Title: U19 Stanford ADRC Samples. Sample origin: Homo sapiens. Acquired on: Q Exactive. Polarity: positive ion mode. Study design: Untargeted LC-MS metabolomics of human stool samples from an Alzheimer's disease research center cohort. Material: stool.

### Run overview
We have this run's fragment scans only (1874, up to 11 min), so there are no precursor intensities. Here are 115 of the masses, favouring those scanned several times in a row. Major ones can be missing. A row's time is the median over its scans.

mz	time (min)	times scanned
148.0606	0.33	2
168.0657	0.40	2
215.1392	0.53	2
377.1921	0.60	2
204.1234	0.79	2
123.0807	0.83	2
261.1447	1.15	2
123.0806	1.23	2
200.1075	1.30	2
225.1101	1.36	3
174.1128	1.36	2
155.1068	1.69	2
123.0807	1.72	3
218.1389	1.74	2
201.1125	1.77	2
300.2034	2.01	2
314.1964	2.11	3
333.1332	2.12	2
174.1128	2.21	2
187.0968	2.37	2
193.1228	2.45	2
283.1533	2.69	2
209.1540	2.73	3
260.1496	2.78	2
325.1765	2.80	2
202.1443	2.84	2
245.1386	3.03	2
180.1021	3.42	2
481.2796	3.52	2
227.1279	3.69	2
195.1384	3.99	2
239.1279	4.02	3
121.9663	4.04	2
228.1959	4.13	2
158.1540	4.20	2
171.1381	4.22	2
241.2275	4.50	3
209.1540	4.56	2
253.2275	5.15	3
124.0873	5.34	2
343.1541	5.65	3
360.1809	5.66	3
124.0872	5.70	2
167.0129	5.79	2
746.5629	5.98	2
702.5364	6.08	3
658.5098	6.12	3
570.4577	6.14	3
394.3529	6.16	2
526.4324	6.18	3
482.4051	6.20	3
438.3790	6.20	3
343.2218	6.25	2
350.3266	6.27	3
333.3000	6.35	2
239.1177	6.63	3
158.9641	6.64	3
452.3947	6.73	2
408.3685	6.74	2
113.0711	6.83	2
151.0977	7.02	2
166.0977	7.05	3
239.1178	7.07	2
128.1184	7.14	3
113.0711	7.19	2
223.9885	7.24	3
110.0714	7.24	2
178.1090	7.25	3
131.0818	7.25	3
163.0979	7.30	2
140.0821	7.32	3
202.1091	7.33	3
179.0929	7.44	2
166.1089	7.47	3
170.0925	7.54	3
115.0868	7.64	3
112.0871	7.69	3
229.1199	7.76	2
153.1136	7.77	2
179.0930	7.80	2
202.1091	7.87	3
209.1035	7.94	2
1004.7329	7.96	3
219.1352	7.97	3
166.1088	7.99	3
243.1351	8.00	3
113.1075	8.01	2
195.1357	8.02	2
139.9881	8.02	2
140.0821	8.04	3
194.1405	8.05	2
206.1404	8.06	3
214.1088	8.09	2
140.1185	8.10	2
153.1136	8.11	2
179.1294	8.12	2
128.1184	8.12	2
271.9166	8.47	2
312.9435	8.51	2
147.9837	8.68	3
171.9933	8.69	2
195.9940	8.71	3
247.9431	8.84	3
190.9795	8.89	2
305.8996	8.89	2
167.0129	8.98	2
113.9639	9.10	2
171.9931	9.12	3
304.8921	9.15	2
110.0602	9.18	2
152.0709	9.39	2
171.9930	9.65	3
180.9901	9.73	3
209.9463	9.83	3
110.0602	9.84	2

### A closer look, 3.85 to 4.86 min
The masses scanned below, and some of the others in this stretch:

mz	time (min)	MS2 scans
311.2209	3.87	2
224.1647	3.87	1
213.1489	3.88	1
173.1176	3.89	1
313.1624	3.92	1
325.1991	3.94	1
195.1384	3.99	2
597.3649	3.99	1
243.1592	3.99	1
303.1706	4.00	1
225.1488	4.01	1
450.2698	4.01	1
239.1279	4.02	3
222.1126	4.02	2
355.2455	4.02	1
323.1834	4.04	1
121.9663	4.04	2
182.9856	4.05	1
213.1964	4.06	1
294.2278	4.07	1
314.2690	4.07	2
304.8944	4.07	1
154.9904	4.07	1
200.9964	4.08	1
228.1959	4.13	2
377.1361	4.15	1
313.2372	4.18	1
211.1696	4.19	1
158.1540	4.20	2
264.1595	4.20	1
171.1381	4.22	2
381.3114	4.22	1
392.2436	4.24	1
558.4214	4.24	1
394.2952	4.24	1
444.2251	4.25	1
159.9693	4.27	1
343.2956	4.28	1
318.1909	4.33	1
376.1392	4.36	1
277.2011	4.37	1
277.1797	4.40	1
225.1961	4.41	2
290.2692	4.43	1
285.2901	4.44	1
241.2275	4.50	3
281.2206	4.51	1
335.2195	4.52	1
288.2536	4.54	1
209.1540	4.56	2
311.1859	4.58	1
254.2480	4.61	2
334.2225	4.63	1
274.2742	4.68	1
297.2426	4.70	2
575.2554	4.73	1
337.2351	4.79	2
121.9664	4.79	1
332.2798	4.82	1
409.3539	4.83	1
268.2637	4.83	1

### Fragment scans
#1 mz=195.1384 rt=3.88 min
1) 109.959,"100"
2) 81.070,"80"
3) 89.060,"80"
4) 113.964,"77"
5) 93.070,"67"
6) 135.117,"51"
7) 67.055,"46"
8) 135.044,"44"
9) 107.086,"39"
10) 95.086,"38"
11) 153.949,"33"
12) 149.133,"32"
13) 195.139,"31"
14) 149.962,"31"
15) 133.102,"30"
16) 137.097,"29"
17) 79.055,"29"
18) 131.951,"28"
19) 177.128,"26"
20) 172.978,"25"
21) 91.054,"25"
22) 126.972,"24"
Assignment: The ion is C12H19O2+.
Assigned peaks: 67.055 C5H7+; 79.055 C6H7+; 81.070 C6H9+; 91.054 C7H7+; 93.070 C7H9+; 95.086 C7H11+; 107.086 C8H11+ (loss of C4H8O2); 133.102 C10H13+ (loss of C2H6O2); 135.117 C10H15+ (loss of C2H4O2); 137.097 C9H13O+ (loss of C3H6O); 149.133 C11H17+ (loss of CH2O2); 177.128 C12H17O+ (loss of H2O); 195.139 C12H19O2+ (precursor)

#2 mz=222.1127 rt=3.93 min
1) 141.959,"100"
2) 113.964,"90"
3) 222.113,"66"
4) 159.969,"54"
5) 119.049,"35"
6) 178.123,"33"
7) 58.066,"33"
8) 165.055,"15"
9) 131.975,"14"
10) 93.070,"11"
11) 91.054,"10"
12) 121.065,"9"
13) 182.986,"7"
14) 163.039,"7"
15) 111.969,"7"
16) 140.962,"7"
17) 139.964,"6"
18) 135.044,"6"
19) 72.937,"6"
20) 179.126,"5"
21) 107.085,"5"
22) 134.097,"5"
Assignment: Best ion formula, uncertain: C12H16NO3+. Much of the strong signal is not assigned to this ion.

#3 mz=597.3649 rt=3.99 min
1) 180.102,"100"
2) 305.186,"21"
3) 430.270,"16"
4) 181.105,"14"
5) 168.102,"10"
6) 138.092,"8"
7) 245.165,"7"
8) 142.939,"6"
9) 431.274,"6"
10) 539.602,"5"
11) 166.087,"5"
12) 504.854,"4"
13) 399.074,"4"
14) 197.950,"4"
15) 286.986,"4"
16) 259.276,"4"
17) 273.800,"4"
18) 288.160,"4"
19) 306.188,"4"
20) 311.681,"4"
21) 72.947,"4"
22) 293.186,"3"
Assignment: [M+H]+ of C33H48N4O6; best candidate, uncertain: Stercobilinogen, CCC1C(=O)NC(Cc2[nH]c(Cc3[nH]c(CC4NC(=O)C(C)C4CC)c(C)c3CCC(=O)O)c(CCC(=O)O)c2C)C1C. Likely class: Tetrapyrroles and derivatives.
Assigned peaks: 138.092 C8H12NO+; 166.087 C9H12NO2+; 168.102 C9H14NO2+; 180.102 C10H14NO2+; 245.165 C15H21N2O+; 305.186 C17H25N2O3+; 430.270 C24H36N3O4+
Chance of each structure for C33H48N4O6 [M+H]+: 0.58 Stercobilinogen, CCC1C(=O)NC(Cc2[nH]c(Cc3[nH]c(CC4NC(=O)C(C)C4CC)c(C)c3CCC(=O)O)c(CCC(=O)O)c2C)C1C; 0.42 not listed

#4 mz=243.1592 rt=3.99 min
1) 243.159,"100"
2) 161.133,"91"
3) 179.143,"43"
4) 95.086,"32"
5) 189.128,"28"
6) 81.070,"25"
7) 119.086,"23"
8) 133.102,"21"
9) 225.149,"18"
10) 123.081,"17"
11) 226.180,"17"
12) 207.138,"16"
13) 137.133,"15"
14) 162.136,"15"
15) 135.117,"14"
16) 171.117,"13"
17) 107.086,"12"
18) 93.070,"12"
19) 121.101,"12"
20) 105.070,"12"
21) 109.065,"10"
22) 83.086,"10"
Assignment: Tentatively the lipid FA 13:2;O2 (C13H22O4, [M+H]+).
Assigned peaks: 81.070 C6H9+; 83.086 C6H11+; 93.070 C7H9+; 95.086 C7H11+; 105.070 C8H9+; 107.086 C8H11+; 109.065 C7H9O+; 119.086 C9H11+; 121.101 C9H13+; 123.081 C8H11O+; 133.102 C10H13+; 135.117 C10H15+; 137.133 C10H17+; 161.133 C12H17+; 171.117 C13H15+; 179.143 C12H19O+ (loss of CH2O2 + H2O); 189.128 C13H17O+ (loss of 3 H2O); 207.138 C13H19O2+ (loss of 2 H2O); 225.149 C13H21O3+ (loss of H2O); 243.159 C13H23O4+ (precursor)

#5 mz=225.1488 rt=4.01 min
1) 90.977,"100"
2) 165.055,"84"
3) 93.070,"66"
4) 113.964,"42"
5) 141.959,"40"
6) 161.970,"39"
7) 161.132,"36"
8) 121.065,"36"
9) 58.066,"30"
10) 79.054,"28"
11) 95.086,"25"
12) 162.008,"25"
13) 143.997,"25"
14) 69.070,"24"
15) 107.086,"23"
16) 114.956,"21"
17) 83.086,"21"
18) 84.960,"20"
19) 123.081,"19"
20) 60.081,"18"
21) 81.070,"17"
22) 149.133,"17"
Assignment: Elutes with scan 4, and the two masses fit one molecule, C13H22O4, as [M+H]+ there and [M+H-H2O]+ here. The ion is then C13H21O3+.

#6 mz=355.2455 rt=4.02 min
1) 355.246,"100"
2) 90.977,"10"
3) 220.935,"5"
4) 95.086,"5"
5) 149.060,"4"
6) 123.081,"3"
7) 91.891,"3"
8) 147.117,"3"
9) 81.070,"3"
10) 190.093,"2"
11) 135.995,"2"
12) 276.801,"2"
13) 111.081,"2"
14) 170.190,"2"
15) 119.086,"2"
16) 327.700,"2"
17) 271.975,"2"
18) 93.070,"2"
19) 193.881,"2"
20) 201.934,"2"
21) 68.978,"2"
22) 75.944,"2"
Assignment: The ion is C18H36NaO5+. Another ion of the same compound would help confirm this.

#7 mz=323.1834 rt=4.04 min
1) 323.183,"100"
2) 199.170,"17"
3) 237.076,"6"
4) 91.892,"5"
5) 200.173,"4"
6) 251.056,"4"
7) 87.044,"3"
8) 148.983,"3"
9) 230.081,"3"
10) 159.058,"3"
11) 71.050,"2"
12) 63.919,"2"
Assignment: The ion is C16H28NaO5+. Another ion of the same compound would help confirm this.

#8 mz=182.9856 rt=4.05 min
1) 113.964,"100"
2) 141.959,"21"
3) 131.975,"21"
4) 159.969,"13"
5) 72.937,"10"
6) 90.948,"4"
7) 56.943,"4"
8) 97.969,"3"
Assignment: Likely inorganic or metal-containing ion.

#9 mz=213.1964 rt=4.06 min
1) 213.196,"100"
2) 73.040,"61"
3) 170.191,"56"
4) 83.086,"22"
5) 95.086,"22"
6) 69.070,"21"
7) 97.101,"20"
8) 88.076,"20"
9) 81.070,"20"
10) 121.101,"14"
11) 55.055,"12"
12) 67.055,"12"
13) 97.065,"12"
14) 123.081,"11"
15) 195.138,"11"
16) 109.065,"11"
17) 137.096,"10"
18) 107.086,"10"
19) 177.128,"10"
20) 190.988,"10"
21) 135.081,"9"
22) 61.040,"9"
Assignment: Ion C12H25N2O+, likely [M+H]+ of C12H24N2O; structure open.
Assigned peaks: 55.055 C4H7+; 67.055 C5H7+; 69.070 C5H9+; 73.040 C2H5N2O+; 81.070 C6H9+; 83.086 C6H11+; 88.076 C4H10NO+; 95.086 C7H11+; 97.065 C6H9O+; 97.101 C7H13+; 107.086 C8H11+; 109.065 C7H9O+; 121.101 C9H13+; 170.191 C11H24N+ (loss of HNCO); 213.196 C12H25N2O+ (precursor)
Chance of each structure for C12H24N2O [M+H]+: 0.20 C=CCCCCCCCCCNC(N)=O (in silico); 0.80 not listed

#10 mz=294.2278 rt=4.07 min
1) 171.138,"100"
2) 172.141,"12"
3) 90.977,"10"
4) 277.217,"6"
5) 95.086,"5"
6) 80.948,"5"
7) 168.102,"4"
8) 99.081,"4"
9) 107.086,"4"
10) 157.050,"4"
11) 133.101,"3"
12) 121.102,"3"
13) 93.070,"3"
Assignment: Ion C14H32NO5+, likely [M+NH4]+ of C14H28O5; structure open. Much of the strong signal is not assigned to this ion.

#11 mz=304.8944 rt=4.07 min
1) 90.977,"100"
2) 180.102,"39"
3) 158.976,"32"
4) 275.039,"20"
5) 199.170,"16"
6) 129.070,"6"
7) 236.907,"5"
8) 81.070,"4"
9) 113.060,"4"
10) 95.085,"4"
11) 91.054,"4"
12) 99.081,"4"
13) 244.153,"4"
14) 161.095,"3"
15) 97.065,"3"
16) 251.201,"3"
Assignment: Likely inorganic or metal-containing ion. This scan alone may not settle the call.

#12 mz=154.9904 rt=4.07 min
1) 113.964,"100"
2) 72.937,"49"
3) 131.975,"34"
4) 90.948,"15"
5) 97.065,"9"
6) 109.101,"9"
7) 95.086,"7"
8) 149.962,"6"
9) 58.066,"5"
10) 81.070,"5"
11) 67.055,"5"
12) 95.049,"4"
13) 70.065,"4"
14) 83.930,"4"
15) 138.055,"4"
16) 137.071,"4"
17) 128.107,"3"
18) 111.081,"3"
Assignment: Likely inorganic or metal-containing ion.

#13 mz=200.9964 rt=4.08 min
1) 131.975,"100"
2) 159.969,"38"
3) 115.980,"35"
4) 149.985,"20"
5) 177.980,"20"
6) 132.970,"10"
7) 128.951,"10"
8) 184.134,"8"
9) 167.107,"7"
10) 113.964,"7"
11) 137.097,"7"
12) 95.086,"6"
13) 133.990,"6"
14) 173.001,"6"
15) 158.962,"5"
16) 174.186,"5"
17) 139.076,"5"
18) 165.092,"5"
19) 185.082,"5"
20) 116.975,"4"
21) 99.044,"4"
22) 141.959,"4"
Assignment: Likely inorganic or metal-containing ion.

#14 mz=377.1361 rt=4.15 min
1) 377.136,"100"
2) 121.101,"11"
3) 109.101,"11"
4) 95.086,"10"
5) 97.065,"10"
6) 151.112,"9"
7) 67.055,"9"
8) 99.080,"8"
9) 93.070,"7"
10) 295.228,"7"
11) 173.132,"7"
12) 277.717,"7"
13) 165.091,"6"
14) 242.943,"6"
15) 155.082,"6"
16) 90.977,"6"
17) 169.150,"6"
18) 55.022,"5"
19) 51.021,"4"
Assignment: Best ion formula, uncertain: C21H22NaO5+.
Assigned peaks: 67.055 C5H7+; 93.070 C7H9+; 95.086 C7H11+; 97.065 C6H9O+; 99.080 C6H11O+; 109.101 C8H13+; 121.101 C9H13+; 151.112 C10H15O+; 165.091 C10H13O2+; 173.132 C13H17+; 377.136 C21H22NaO5+ (precursor)

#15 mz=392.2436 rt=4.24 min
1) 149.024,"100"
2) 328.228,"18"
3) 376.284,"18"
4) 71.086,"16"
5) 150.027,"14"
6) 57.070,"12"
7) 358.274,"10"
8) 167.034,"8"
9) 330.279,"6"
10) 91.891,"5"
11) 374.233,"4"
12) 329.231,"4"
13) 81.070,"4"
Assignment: Neutral losses: CH2O2 + H2O to 328.228. Ranked ion formulas (unconfirmed): C22H34NO5+ 0.82. Top candidate: [M+H]+ of C22H33NO5. If C22H34NO5+: fragments: 328.228 C21H30NO2+, 167.034 C8H7O4+, 149.024 C8H5O3+, 71.086 C5H11+, 57.070 C4H9+. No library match.

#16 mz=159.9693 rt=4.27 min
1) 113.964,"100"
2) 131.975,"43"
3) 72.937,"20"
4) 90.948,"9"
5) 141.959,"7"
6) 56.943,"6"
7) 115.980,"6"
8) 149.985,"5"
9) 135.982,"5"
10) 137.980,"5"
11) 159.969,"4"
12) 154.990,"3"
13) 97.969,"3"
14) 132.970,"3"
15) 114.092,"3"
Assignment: Likely inorganic or metal-containing ion.

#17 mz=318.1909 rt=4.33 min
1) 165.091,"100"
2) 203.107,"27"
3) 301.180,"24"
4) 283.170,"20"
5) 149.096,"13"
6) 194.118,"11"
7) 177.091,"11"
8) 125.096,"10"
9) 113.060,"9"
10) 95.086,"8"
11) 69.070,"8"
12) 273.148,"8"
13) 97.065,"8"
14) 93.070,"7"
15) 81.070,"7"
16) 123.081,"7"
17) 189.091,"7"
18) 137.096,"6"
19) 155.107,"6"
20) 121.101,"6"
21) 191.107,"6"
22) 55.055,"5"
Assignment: Small ions: 155.107 C9H15O2+, 137.096 C9H13O+, 125.096 C8H13O+, 123.081 C8H11O+, 121.101 C9H13+, 113.060 C6H9O2+, 97.065 C6H9O+, 95.086 C7H11+, 93.070 C7H9+, 81.070 C6H9+, 69.070 C5H9+, 55.055 C4H7+. Ranked ion formulas (unconfirmed): C15H28NO6+ 0.47. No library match.

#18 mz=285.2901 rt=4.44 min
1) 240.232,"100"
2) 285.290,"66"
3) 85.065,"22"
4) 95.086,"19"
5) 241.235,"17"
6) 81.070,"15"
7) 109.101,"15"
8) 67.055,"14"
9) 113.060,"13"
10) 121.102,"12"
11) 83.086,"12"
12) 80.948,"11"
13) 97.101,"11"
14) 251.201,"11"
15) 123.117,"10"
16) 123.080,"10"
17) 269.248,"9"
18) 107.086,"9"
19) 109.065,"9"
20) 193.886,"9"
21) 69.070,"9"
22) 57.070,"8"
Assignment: Ion C17H37N2O+, likely [M+H]+ of C17H36N2O; structure open.
Assigned peaks: 57.070 C4H9+; 67.055 C5H7+; 69.070 C5H9+; 81.070 C6H9+; 83.086 C6H11+; 85.065 C5H9O+; 95.086 C7H11+; 97.101 C7H13+; 107.086 C8H11+; 109.065 C7H9O+; 109.101 C8H13+; 121.102 C9H13+; 123.080 C8H11O+; 123.117 C9H15+; 240.232 C15H30NO+ (loss of C2H7N); 285.290 C17H37N2O+ (precursor)
Chance of each structure for C17H36N2O [M+H]+: 0.08 N-[3-(Dimethylamino)propyl]dodecanamide, CCCCCCCCCCCC(=O)NCCCN(C)C; 0.04 N-[2-(dimethylamino)ethyl]tridecanamide, CCCCCCCCCCCCC(=O)NCCN(C)C; 0.88 not listed

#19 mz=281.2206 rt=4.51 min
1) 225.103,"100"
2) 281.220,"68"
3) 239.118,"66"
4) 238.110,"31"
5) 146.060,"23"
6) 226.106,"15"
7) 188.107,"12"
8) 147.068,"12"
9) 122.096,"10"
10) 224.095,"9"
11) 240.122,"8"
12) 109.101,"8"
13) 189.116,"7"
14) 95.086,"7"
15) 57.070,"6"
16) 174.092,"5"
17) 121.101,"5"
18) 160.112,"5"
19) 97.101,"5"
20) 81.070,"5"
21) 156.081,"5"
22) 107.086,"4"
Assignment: Small ions: 122.096 C8H12N+, 109.101 C8H13+, 95.086 C7H11+, 57.070 C4H9+. No confident formula. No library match.

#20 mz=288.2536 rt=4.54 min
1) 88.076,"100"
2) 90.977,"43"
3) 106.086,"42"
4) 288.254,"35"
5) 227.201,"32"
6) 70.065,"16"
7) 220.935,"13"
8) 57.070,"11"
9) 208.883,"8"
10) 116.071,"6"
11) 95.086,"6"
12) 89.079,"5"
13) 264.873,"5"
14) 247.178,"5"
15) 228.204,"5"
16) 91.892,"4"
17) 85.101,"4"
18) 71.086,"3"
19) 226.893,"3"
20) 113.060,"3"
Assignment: Tentatively Lauryl diethanolamide, CCCCCCCCCCCC(=O)N(CCO)CCO or a related isomer (C16H33NO3, [M+H]+). Likely class: Fatty Acyls.
Assigned peaks: 57.070 C4H9+; 70.065 C4H8N+; 88.076 C4H10NO+; 95.086 C7H11+; 106.086 C4H12NO2+; 116.071 C5H10NO2+; 227.201 C14H27O2+ (loss of C2H7NO); 288.254 C16H34NO3+ (precursor)

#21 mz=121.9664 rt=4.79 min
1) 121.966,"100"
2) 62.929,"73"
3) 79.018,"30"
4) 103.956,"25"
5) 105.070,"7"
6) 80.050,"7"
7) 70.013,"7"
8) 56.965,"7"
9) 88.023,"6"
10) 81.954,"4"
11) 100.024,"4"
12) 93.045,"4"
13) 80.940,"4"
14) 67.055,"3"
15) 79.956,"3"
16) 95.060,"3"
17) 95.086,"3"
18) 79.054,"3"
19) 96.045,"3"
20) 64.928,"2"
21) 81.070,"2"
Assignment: Neutral losses: H2O to 103.956. No confident formula. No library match.

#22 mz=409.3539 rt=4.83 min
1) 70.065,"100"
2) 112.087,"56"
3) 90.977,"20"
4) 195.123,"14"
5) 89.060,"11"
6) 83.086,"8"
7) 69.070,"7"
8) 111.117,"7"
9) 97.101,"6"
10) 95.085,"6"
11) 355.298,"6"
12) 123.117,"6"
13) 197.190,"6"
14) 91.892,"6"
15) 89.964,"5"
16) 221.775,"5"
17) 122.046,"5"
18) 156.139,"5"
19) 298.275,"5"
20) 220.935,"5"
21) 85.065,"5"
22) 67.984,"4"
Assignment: Small ions: 123.117 C9H15+, 112.087 C5H10N3+, 111.117 C8H15+, 97.101 C7H13+, 95.085 C7H11+, 89.060 C4H9O2+, 83.086 C6H11+, 70.065 C4H8N+, 69.070 C5H9+. Ranked ion formulas (unconfirmed): C23H45N4O2+ 0.18. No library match.

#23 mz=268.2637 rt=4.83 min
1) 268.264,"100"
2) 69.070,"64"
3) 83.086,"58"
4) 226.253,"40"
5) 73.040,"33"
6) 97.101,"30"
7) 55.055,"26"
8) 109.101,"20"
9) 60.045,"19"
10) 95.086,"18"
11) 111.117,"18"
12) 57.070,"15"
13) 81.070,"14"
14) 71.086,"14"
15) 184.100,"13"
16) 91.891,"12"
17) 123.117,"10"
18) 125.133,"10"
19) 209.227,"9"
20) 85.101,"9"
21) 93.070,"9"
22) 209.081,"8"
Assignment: The ion is C17H34NO+. This scan alone may not settle the call.
Assigned peaks: 55.055 C4H7+; 57.070 C4H9+; 60.045 C2H6NO+; 69.070 C5H9+; 71.086 C5H11+; 81.070 C6H9+; 83.086 C6H11+; 85.101 C6H13+; 93.070 C7H9+; 95.086 C7H11+; 97.101 C7H13+; 109.101 C8H13+; 111.117 C8H15+; 123.117 C9H15+; 125.133 C9H17+; 209.227 C15H29+ (loss of C2H5NO); 226.253 C15H32N+ (loss of C2H2O); 268.264 C17H34NO+ (precursor)
Chance of each structure for C17H33NO [M+H]+: 0.11 N-[(E)-pentadec-2-enyl]acetamide, CCCCCCCCCCCCC=CCNC(C)=O; 0.89 not listed

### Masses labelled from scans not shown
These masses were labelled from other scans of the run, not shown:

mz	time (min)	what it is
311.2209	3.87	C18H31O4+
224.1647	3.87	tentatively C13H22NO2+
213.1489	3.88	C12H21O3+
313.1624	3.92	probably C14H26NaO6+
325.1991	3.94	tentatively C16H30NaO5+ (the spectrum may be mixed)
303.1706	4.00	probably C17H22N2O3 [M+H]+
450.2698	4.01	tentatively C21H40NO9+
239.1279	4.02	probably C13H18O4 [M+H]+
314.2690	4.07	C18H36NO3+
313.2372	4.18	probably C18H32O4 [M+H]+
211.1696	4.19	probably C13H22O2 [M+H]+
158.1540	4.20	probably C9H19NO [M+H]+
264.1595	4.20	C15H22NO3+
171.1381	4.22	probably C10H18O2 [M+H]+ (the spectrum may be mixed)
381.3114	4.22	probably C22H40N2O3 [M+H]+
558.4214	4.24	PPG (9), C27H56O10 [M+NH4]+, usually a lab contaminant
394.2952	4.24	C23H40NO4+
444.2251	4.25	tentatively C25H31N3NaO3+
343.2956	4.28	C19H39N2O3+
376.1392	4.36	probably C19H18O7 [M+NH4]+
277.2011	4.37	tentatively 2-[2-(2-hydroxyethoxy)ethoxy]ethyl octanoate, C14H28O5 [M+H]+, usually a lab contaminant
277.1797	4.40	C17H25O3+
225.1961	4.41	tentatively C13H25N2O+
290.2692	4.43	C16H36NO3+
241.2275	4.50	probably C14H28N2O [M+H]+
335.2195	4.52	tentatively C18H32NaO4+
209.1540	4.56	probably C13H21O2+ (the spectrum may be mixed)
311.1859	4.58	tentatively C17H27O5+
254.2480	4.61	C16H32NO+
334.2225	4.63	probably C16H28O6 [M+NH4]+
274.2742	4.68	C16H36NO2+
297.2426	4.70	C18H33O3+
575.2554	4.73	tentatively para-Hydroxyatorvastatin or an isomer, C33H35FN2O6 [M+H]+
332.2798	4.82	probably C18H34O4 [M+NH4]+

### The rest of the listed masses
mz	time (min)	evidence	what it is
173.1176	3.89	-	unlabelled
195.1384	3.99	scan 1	C12H19O2+
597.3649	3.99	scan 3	tentatively Stercobilinogen, C33H48N4O6 [M+H]+
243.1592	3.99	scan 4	tentatively FA 13:2;O2, C13H22O4 [M+H]+
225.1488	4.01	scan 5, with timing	probably [M+H-H2O]+ of the molecule that gives 243.1592 (tentatively FA 13:2;O2)
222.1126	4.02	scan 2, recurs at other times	tentatively C12H16NO3+ (the spectrum may be mixed) (perhaps background, or a peak's tail)
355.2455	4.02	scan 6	probably C18H36NaO5+
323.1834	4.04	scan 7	probably C16H28NaO5+
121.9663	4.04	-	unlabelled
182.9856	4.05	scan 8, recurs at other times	probably an inorganic or metal-containing ion (perhaps background, or a peak's tail)
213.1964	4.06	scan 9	probably C12H24N2O [M+H]+
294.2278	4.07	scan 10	probably C14H28O5 [M+NH4]+ (the spectrum may be mixed)
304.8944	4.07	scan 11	probably an inorganic or metal-containing ion
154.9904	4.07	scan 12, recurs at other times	probably an inorganic or metal-containing ion (perhaps background, or a peak's tail)
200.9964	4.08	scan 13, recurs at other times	probably an inorganic or metal-containing ion (perhaps background, or a peak's tail)
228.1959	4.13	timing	probably [M+NH4]+ of the molecule that gives 211.1696 (C13H22O2)
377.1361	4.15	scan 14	tentatively C21H22NaO5+
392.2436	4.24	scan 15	unlabelled
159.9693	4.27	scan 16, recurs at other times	probably an inorganic or metal-containing ion (perhaps background, or a peak's tail)
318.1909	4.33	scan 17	unlabelled
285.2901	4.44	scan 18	probably C17H36N2O [M+H]+
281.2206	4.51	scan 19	unlabelled
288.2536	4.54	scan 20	tentatively Lauryl diethanolamide or an isomer, C16H33NO3 [M+H]+, usually a lab contaminant
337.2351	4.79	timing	probably [M+Na]+ of the molecule that gives 332.2798 (C18H34O4)
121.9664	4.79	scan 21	unlabelled
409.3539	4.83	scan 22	unlabelled
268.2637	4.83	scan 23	probably C17H34NO+

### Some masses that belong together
- At 3.99 min, 2 masses probably come from one molecule, tentatively FA 13:2;O2 (C13H22O4): 243.1592 [M+H]+ and 225.1488 [M+H-H2O]+.
- At 4.19 min, 2 masses probably come from one molecule, C13H22O2: 211.1696 [M+H]+ and 228.1959 [M+NH4]+.
- At 4.82 min, 2 masses probably come from one molecule, C18H34O4: 332.2798 [M+NH4]+ and 337.2351 [M+Na]+.